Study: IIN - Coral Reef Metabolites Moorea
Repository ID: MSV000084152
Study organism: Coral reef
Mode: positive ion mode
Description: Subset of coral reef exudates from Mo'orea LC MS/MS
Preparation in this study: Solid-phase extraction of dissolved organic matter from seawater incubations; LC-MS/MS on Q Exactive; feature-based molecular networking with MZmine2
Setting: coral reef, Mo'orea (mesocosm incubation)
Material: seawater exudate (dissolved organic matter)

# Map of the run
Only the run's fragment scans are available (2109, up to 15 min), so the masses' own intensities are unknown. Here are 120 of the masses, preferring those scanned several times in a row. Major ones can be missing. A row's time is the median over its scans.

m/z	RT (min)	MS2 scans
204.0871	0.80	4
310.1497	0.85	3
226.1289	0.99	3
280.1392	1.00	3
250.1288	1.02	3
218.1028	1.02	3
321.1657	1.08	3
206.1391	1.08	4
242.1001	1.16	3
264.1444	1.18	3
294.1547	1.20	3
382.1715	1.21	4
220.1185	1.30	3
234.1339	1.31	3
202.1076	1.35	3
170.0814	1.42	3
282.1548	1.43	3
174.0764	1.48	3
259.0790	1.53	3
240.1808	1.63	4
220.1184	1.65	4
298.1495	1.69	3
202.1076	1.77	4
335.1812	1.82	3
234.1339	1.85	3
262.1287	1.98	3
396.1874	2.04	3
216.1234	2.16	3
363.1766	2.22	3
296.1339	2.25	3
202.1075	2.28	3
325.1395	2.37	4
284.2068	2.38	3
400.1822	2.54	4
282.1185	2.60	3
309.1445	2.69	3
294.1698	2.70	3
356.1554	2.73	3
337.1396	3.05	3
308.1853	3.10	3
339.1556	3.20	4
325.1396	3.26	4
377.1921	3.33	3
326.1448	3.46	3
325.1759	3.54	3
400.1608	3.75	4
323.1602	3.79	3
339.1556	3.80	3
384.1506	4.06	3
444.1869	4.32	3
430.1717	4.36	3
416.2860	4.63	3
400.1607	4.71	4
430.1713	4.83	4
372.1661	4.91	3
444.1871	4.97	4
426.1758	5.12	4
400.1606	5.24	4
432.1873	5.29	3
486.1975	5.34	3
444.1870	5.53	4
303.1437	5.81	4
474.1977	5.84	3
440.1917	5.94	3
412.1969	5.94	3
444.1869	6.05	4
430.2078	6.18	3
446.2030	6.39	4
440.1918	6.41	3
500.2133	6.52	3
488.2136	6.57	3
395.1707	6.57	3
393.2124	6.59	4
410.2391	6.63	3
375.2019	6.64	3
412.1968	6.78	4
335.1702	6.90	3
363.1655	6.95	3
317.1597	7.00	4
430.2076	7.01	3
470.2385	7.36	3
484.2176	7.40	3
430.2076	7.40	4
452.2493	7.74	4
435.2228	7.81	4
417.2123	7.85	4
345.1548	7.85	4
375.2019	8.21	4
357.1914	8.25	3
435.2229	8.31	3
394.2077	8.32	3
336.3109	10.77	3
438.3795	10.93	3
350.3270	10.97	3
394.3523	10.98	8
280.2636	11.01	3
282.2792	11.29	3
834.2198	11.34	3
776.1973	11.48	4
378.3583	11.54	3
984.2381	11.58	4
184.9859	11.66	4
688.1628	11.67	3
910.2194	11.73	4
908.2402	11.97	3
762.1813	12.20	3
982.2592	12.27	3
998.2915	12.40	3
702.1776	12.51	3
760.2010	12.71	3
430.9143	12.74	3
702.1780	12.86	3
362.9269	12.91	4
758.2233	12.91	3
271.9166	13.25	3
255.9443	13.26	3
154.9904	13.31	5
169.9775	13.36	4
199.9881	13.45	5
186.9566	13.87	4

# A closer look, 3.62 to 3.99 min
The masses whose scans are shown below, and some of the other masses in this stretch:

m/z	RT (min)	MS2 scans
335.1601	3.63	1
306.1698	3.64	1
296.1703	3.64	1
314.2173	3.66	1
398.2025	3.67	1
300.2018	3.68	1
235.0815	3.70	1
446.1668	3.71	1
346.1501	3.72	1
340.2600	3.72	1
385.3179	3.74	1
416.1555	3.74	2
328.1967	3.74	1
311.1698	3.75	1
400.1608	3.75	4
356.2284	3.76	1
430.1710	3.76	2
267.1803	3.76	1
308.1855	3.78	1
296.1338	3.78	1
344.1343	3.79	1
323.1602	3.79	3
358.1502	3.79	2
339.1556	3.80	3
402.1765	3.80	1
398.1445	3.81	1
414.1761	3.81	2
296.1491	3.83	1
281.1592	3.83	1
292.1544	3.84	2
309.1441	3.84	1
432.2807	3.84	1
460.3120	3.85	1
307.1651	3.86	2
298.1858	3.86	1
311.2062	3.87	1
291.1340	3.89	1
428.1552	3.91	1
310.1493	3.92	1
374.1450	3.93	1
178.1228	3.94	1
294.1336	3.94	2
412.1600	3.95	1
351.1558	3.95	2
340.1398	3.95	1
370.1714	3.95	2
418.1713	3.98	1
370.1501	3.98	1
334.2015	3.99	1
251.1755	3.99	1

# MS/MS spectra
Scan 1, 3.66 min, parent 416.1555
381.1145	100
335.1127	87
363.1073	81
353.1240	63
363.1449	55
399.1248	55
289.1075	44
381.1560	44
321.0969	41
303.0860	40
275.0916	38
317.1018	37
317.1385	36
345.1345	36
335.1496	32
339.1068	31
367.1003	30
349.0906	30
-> Ion C18H26NO10+, likely [M+NH4]+ of C18H22O10; structure open. (p = 0.95).
Annotated peaks: 363.1073 C18H19O8+ loss of 2 H2O + NH3; 353.1240 C17H21O8+ loss of CH5NO2; 339.1068 C16H19O8+ loss of C2H7NO2; 335.1127 C17H19O7+; 321.0969 C16H17O7+; 317.1018 C17H17O6+; 303.0860 C16H15O6+; 289.1075 C16H17O5+; 275.0916 C15H15O5+

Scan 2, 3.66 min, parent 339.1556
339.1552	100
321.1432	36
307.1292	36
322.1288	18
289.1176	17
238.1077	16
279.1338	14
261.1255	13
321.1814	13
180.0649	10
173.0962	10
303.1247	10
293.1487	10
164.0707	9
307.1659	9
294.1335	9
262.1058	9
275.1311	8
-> The ion is C16H23N2O6+. (p = 0.98).
Annotated peaks: 339.1552 precursor; 322.1288 C16H20NO6+ loss of NH3; 307.1292 C15H19N2O5+ loss of CH4O; 294.1335 C15H20NO5+ loss of CH3NO; 289.1176 C15H17N2O4+; 279.1338 C14H19N2O4+ loss of C2H4O2; 238.1077 C12H16NO4+; 180.0649 C9H10NO3+; 173.0962 C12H13O+; 164.0707 C9H10NO2+

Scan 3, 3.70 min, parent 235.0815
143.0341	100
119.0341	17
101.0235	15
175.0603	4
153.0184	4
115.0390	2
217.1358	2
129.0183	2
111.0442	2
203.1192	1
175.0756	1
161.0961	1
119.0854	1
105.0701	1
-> Ion C9H15O7+, likely [M+H]+ of C9H14O7; structure open. (p = 0.99). Likely class: Carboxylic acids and derivatives.
Annotated peaks: 175.0603 C7H11O5+ loss of C2H4O2; 143.0341 C6H7O4+ loss of C3H8O3; 119.0341 C4H7O4+; 101.0235 C4H5O3+

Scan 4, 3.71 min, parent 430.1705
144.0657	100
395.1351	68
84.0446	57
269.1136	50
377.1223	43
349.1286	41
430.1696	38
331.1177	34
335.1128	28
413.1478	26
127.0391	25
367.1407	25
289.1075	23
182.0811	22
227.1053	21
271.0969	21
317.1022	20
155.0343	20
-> The ion is C19H28NO10+. (p = 0.97).
Annotated peaks: 430.1696 precursor; 395.1351 C19H23O9+ loss of H2O + NH3; 377.1223 C19H21O8+ loss of 2 H2O + NH3; 349.1286 C18H21O7+; 335.1128 C17H19O7+; 331.1177 C18H19O6+; 317.1022 C17H17O6+; 289.1075 C16H17O5+; 271.0969 C16H15O4+; 182.0811 C9H12NO3+; 155.0343 C7H7O4+; 127.0391 C6H7O3+

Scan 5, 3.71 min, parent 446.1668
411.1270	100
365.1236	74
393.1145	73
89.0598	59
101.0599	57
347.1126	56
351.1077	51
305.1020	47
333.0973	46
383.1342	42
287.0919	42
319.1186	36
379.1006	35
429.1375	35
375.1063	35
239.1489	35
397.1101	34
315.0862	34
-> Ion C19H28NO11+, likely [M+NH4]+ of C19H24O11; structure open. A better scan would help confirm this. (p = 0.77).
Annotated peaks: 383.1342 C18H23O9+ loss of CH5NO2; 375.1063 C19H19O8+; 365.1236 C18H21O8+; 351.1077 C17H19O8+; 347.1126 C18H19O7+; 333.0973 C17H17O7+; 319.1186 C17H19O6+; 315.0862 C17H15O6+; 305.1020 C16H17O6+; 287.0919 C16H15O5+; 239.1489 C10H23O6+; 101.0599 C5H9O2+; 89.0598 C4H9O2+

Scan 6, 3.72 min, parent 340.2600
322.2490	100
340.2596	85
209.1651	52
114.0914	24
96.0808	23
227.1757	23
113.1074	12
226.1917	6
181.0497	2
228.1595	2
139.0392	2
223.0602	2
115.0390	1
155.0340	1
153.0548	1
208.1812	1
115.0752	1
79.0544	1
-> The ion is C18H34N3O3+. (p = 0.99). Likely class: Lactams.
Annotated peaks: 340.2596 precursor; 322.2490 C18H32N3O2+ loss of H2O; 227.1757 C12H23N2O2+; 226.1917 C12H24N3O+; 209.1651 C12H21N2O+; 114.0914 C6H12NO+; 113.1074 C6H13N2+; 96.0808 C6H10N+

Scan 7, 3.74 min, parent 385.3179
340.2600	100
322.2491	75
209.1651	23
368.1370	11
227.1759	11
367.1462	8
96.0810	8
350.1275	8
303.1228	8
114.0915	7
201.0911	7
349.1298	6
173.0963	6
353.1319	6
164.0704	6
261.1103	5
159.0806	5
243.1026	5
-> Neutral losses: C2H7N to 340.2600. Fragments with one fitting formula: 114.0915 C6H12NO+, 96.0810 C6H10N+. Formula candidates: C20H41N4O3+, score 0.15. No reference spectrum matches.

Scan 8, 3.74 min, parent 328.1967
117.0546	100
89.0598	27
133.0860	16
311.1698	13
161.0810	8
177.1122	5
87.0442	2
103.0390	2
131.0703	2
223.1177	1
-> Likely COC(=O)COCCOCCOCCOCCOCCO (C13H26O8, [M+NH4]+). (p = 0.73). Likely class: Carboxylic acids and derivatives.
Chance of each structure for C13H26O8 [M+NH4]+: COC(=O)COCCOCCOCCOCCOCCO, p=0.73; none of these, p=0.27
Annotated peaks: 311.1698 C13H27O8+ loss of NH3; 177.1122 C8H17O4+; 161.0810 C7H13O4+; 133.0860 C6H13O3+; 117.0546 C5H9O3+; 89.0598 C4H9O2+

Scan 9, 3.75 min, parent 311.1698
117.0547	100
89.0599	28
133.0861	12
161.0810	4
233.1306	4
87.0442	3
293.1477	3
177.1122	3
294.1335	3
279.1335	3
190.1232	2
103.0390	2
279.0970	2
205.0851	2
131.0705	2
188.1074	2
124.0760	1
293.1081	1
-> Comes out with scan 8, and together they fit one molecule, C13H26O8, as [M+NH4]+ there and [M+H]+ here. That would make the ion C13H27O8+.
Annotated peaks: 161.0810 C7H13O4+; 133.0861 C6H13O3+; 117.0547 C5H9O3+; 89.0599 C4H9O2+

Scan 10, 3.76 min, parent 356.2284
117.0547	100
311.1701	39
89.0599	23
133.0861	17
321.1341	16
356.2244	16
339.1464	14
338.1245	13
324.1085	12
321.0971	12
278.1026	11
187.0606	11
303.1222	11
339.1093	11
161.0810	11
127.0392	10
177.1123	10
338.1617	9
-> Ion C15H34NO8+, likely [M+NH4]+ of C15H30O8; structure open. (p = 0.95).
Annotated peaks: 356.2244 precursor; 311.1701 C13H27O8+ loss of C2H7N; 187.0606 C8H11O5+; 177.1123 C8H17O4+; 161.0810 C7H13O4+; 133.0861 C6H13O3+; 127.0392 C6H7O3+; 117.0547 C5H9O3+; 89.0599 C4H9O2+

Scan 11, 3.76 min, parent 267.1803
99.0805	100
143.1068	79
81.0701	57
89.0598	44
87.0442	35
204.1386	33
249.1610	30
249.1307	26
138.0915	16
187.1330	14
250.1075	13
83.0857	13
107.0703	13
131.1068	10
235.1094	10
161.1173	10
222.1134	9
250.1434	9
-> Fragments with one fitting formula: 161.1173 C8H17O3+, 138.0915 C8H12NO+, 131.1068 C7H15O2+, 107.0703 C4H11O3+, 89.0598 C4H9O2+. Often a marker: 89.0598 (polyethylene glycol unit); isomers are possible. Formula candidates: C12H27O6+, score 0.31. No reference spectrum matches.

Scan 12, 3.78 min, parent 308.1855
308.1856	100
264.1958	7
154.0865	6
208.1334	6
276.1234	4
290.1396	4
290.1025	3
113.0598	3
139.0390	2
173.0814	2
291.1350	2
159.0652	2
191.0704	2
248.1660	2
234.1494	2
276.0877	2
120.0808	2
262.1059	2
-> Best ion formula, uncertain: C17H26NO4+. (p = 0.81).
Annotated peaks: 308.1856 precursor; 264.1958 C16H26NO2+ loss of CO2; 234.1494 C14H20NO2+ loss of C3H6O2; 208.1334 C12H18NO2+; 191.0704 C11H11O3+; 173.0814 C8H13O4+; 159.0652 C7H11O4+; 154.0865 C8H12NO2+; 139.0390 C7H7O3+; 120.0808 C8H10N+; 113.0598 C6H9O2+

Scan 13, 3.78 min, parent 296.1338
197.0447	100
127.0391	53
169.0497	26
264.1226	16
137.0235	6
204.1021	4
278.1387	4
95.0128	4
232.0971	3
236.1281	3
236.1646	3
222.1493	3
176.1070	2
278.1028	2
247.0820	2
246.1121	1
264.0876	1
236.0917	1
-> Ion C11H22NO8+, likely [M+NH4]+ of C11H18O8; structure open. (p = 0.75).
Annotated peaks: 197.0447 C9H9O5+; 169.0497 C8H9O4+; 137.0235 C7H5O3+; 127.0391 C6H7O3+

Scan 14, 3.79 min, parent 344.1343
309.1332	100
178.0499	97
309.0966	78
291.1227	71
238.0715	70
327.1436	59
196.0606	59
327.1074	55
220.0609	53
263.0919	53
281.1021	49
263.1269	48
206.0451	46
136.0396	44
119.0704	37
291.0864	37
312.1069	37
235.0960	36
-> The ion is C15H22NO8+. (p = 0.99).
Annotated peaks: 327.1074 C15H19O8+ loss of NH3; 312.1069 C14H18NO7+ loss of CH4O; 309.0966 C15H17O7+ loss of H2O + NH3; 291.0864 C15H15O6+ loss of 2 H2O + NH3; 281.1021 C14H17O6+ loss of CH5NO2; 263.0919 C14H15O5+; 238.0715 C11H12NO5+; 235.0960 C13H15O4+; 196.0606 C9H10NO4+; 178.0499 C9H8NO3+; 119.0704 C5H11O3+

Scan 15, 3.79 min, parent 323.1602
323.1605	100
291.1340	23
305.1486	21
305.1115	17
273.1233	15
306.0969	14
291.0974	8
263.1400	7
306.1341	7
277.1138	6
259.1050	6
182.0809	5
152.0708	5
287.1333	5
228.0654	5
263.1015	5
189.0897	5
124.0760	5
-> Best ion formula, uncertain: C16H23N2O5+. (p = 0.81).
Annotated peaks: 323.1605 precursor; 306.1341 C16H20NO5+ loss of NH3; 291.1340 C15H19N2O4+ loss of CH4O; 273.1233 C15H17N2O3+; 263.1400 C14H19N2O3+ loss of C2H4O2; 228.0654 C13H10NO3+; 182.0809 C9H12NO3+; 152.0708 C8H10NO2+; 124.0760 C7H10NO+

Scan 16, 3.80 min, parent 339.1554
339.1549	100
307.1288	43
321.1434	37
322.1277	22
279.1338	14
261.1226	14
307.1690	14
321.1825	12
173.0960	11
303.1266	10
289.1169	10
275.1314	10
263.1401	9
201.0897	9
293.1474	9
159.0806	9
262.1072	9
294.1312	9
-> The ion is C16H23N2O6+. (p = 0.98).
Annotated peaks: 339.1549 precursor; 322.1277 C16H20NO6+ loss of NH3; 307.1288 C15H19N2O5+ loss of CH4O; 279.1338 C14H19N2O4+ loss of C2H4O2; 263.1401 C14H19N2O3+ loss of C2H4O3; 262.1072 C14H16NO4+ loss of C2H7NO2; 261.1226 C14H17N2O3+ loss of C2H6O3; 173.0960 C12H13O+; 159.0806 C11H11O+

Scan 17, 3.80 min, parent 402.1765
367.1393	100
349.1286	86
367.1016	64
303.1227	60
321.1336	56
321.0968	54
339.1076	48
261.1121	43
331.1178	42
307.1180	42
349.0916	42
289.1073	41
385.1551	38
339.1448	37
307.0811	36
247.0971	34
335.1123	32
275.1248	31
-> Neutral losses: H2O + NH3 to 367.1393. No formula scored well. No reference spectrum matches.

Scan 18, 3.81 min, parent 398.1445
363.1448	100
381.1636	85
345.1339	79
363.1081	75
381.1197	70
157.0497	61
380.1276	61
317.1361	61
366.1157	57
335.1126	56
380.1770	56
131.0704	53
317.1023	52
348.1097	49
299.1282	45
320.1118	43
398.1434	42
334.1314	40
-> The ion is C18H24NO9+. (p = 0.99).
Annotated peaks: 398.1434 precursor; 381.1197 C18H21O9+ loss of NH3; 363.1081 C18H19O8+ loss of H2O + NH3; 335.1126 C17H19O7+ loss of CH5NO2; 320.1118 C13H20O9+•; 317.1023 C17H17O6+; 157.0497 C7H9O4+; 131.0704 C6H11O3+

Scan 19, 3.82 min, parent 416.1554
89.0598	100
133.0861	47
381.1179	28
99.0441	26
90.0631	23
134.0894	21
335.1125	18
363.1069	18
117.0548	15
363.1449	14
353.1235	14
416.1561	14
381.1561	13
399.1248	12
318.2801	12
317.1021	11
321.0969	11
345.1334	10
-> Ion C18H26NO10+, likely [M+NH4]+ of C18H22O10; structure open. (p = 0.94).
Annotated peaks: 416.1561 precursor; 381.1179 C18H21O9+ loss of H2O + NH3; 363.1069 C18H19O8+ loss of 2 H2O + NH3; 353.1235 C17H21O8+ loss of CH5NO2; 335.1125 C17H19O7+; 321.0969 C16H17O7+; 317.1021 C17H17O6+; 133.0861 C6H13O3+; 117.0548 C5H9O3+; 99.0441 C5H7O2+; 89.0598 C4H9O2+

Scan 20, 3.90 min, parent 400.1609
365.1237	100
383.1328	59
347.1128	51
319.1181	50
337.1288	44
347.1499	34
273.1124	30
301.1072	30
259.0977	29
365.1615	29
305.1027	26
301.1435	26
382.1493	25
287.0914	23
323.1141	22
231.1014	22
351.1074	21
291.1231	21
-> The ion is C18H26NO9+. (p = 1.00).
Annotated peaks: 383.1328 C18H23O9+ loss of NH3; 382.1493 C18H24NO8+ loss of H2O; 365.1237 C18H21O8+ loss of H2O + NH3; 351.1074 C17H19O8+; 347.1128 C18H19O7+ loss of 2 H2O + NH3; 337.1288 C17H21O7+ loss of CH5NO2; 323.1141 C16H19O7+ loss of C2H7NO2; 319.1181 C17H19O6+; 305.1027 C16H17O6+; 301.1072 C17H17O5+; 291.1231 C16H19O5+; 287.0914 C16H15O5+; 273.1124 C16H17O4+; 259.0977 C15H15O4+; 231.1014 C14H15O3+

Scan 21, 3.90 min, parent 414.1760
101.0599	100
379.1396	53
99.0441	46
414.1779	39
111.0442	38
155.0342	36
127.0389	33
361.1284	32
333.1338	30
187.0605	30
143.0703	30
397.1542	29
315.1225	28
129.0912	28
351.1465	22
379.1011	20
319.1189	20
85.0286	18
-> Ion C19H28NO9+, likely [M+NH4]+ of C19H24O9; structure open. (p = 0.96).
Annotated peaks: 414.1779 precursor; 379.1396 C19H23O8+ loss of H2O + NH3; 361.1284 C19H21O7+ loss of 2 H2O + NH3; 333.1338 C18H21O6+; 319.1189 C17H19O6+; 315.1225 C18H19O5+; 187.0605 C8H11O5+; 155.0342 C7H7O4+; 143.0703 C7H11O3+; 129.0912 C7H13O2+; 127.0389 C6H7O3+; 111.0442 C6H7O2+; 101.0599 C5H9O2+; 99.0441 C5H7O2+; 85.0286 C4H5O2+

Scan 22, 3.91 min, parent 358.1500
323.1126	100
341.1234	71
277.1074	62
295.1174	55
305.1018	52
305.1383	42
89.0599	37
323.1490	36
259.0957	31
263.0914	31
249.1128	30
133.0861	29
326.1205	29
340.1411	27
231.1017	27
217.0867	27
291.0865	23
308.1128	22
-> The ion is C16H24NO8+. (p = 1.00).
Annotated peaks: 341.1234 C16H21O8+ loss of NH3; 323.1126 C16H19O7+ loss of H2O + NH3; 308.1128 C15H18NO6+; 305.1018 C16H17O6+ loss of 2 H2O + NH3; 295.1174 C15H19O6+ loss of CH5NO2; 291.0865 C15H15O6+; 277.1074 C15H17O5+; 263.0914 C14H15O5+; 249.1128 C14H17O4+; 231.1017 C14H15O3+; 217.0867 C13H13O3+; 133.0861 C6H13O3+; 89.0599 C4H9O2+

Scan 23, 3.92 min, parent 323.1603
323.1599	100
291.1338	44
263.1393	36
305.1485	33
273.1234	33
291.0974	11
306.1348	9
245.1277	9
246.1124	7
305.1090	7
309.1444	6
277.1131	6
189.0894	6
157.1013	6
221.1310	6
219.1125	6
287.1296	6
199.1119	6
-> Best ion formula, uncertain: C16H23N2O5+. (p = 0.81).
Annotated peaks: 323.1599 precursor; 309.1444 C15H21N2O5+ loss of CH2; 306.1348 C16H20NO5+ loss of NH3; 291.1338 C15H19N2O4+ loss of CH4O; 273.1234 C15H17N2O3+; 263.1393 C14H19N2O3+ loss of C2H4O2; 246.1124 C14H16NO3+ loss of C2H7NO2; 245.1277 C14H17N2O2+ loss of C2H6O3; 219.1125 C12H15N2O2+; 199.1119 C14H15O+; 157.1013 C12H13+

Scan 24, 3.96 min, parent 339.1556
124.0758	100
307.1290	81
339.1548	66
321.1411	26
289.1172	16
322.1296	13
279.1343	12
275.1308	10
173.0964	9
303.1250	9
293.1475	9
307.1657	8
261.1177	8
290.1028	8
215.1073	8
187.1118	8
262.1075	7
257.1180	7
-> Best formula C16H22N2O6 as [M+H]+; not identified further.
Annotated peaks: 339.1548 precursor; 322.1296 C16H20NO6+ loss of NH3; 307.1290 C15H19N2O5+ loss of CH4O; 290.1028 C15H16NO5+; 279.1343 C14H19N2O4+ loss of C2H4O2; 262.1075 C14H16NO4+ loss of C2H7NO2; 215.1073 C14H15O2+; 187.1118 C13H15O+; 173.0964 C12H13O+; 124.0758 C7H10NO+

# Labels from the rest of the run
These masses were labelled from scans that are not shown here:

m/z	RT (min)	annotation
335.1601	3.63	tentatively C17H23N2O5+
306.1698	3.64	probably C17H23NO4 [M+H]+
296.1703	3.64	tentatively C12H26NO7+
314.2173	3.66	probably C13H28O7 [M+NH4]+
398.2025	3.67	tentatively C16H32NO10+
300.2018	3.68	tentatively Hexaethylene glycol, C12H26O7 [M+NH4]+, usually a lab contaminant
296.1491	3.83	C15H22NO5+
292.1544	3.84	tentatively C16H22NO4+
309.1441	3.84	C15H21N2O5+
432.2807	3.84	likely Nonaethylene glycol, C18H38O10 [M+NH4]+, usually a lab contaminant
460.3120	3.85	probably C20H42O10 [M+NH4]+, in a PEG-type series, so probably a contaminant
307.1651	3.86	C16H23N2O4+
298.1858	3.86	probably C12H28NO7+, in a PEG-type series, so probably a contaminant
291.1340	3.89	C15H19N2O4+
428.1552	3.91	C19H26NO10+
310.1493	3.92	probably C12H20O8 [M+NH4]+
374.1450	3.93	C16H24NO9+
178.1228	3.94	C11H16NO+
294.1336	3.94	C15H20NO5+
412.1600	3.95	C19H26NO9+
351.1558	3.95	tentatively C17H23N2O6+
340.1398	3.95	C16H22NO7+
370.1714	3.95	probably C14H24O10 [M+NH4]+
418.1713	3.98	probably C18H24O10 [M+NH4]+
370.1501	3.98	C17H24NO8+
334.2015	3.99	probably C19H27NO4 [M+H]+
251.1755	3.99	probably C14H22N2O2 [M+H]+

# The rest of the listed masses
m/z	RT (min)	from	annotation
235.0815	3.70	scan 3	probably C9H14O7 [M+H]+
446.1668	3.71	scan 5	probably C19H24O11 [M+NH4]+
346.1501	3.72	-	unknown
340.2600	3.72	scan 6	C18H34N3O3+
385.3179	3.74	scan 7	unknown
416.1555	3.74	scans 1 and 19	probably C18H22O10 [M+NH4]+
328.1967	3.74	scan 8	likely COC(=O)COCCOCCOCCOCCOCCO, C13H26O8 [M+NH4]+, usually a lab contaminant
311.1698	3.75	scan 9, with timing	probably [M+H]+ of the molecule that gives 328.1967 (likely COC(=O)COCCOCCOCCOCCOCCO), usually a lab contaminant
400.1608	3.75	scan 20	C18H26NO9+
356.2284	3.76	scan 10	probably C15H30O8 [M+NH4]+
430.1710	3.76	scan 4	C19H28NO10+
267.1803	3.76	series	likely an ethoxylated polymer, one of a series with steps of C2H4O
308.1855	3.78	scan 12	tentatively C17H26NO4+
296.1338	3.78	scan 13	probably C11H18O8 [M+NH4]+
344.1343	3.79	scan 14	C15H22NO8+
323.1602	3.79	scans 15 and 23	tentatively C16H23N2O5+
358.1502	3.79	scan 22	C16H24NO8+
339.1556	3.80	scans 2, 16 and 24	probably C16H22N2O6 [M+H]+
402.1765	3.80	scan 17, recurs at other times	unknown (perhaps background, or a peak's tail)
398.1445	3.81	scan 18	C18H24NO9+
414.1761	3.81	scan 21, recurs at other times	probably C19H24O9 [M+NH4]+ (perhaps background, or a peak's tail)
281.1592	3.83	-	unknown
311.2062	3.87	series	likely an ethoxylated polymer, one of a series with steps of C2H4O

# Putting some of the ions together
- At 3.74 min, 2 masses probably come from one molecule, likely COC(=O)COCCOCCOCCOCCOCCO (C13H26O8), usually a lab contaminant: 328.1967 [M+NH4]+ and 311.1698 [M+H]+.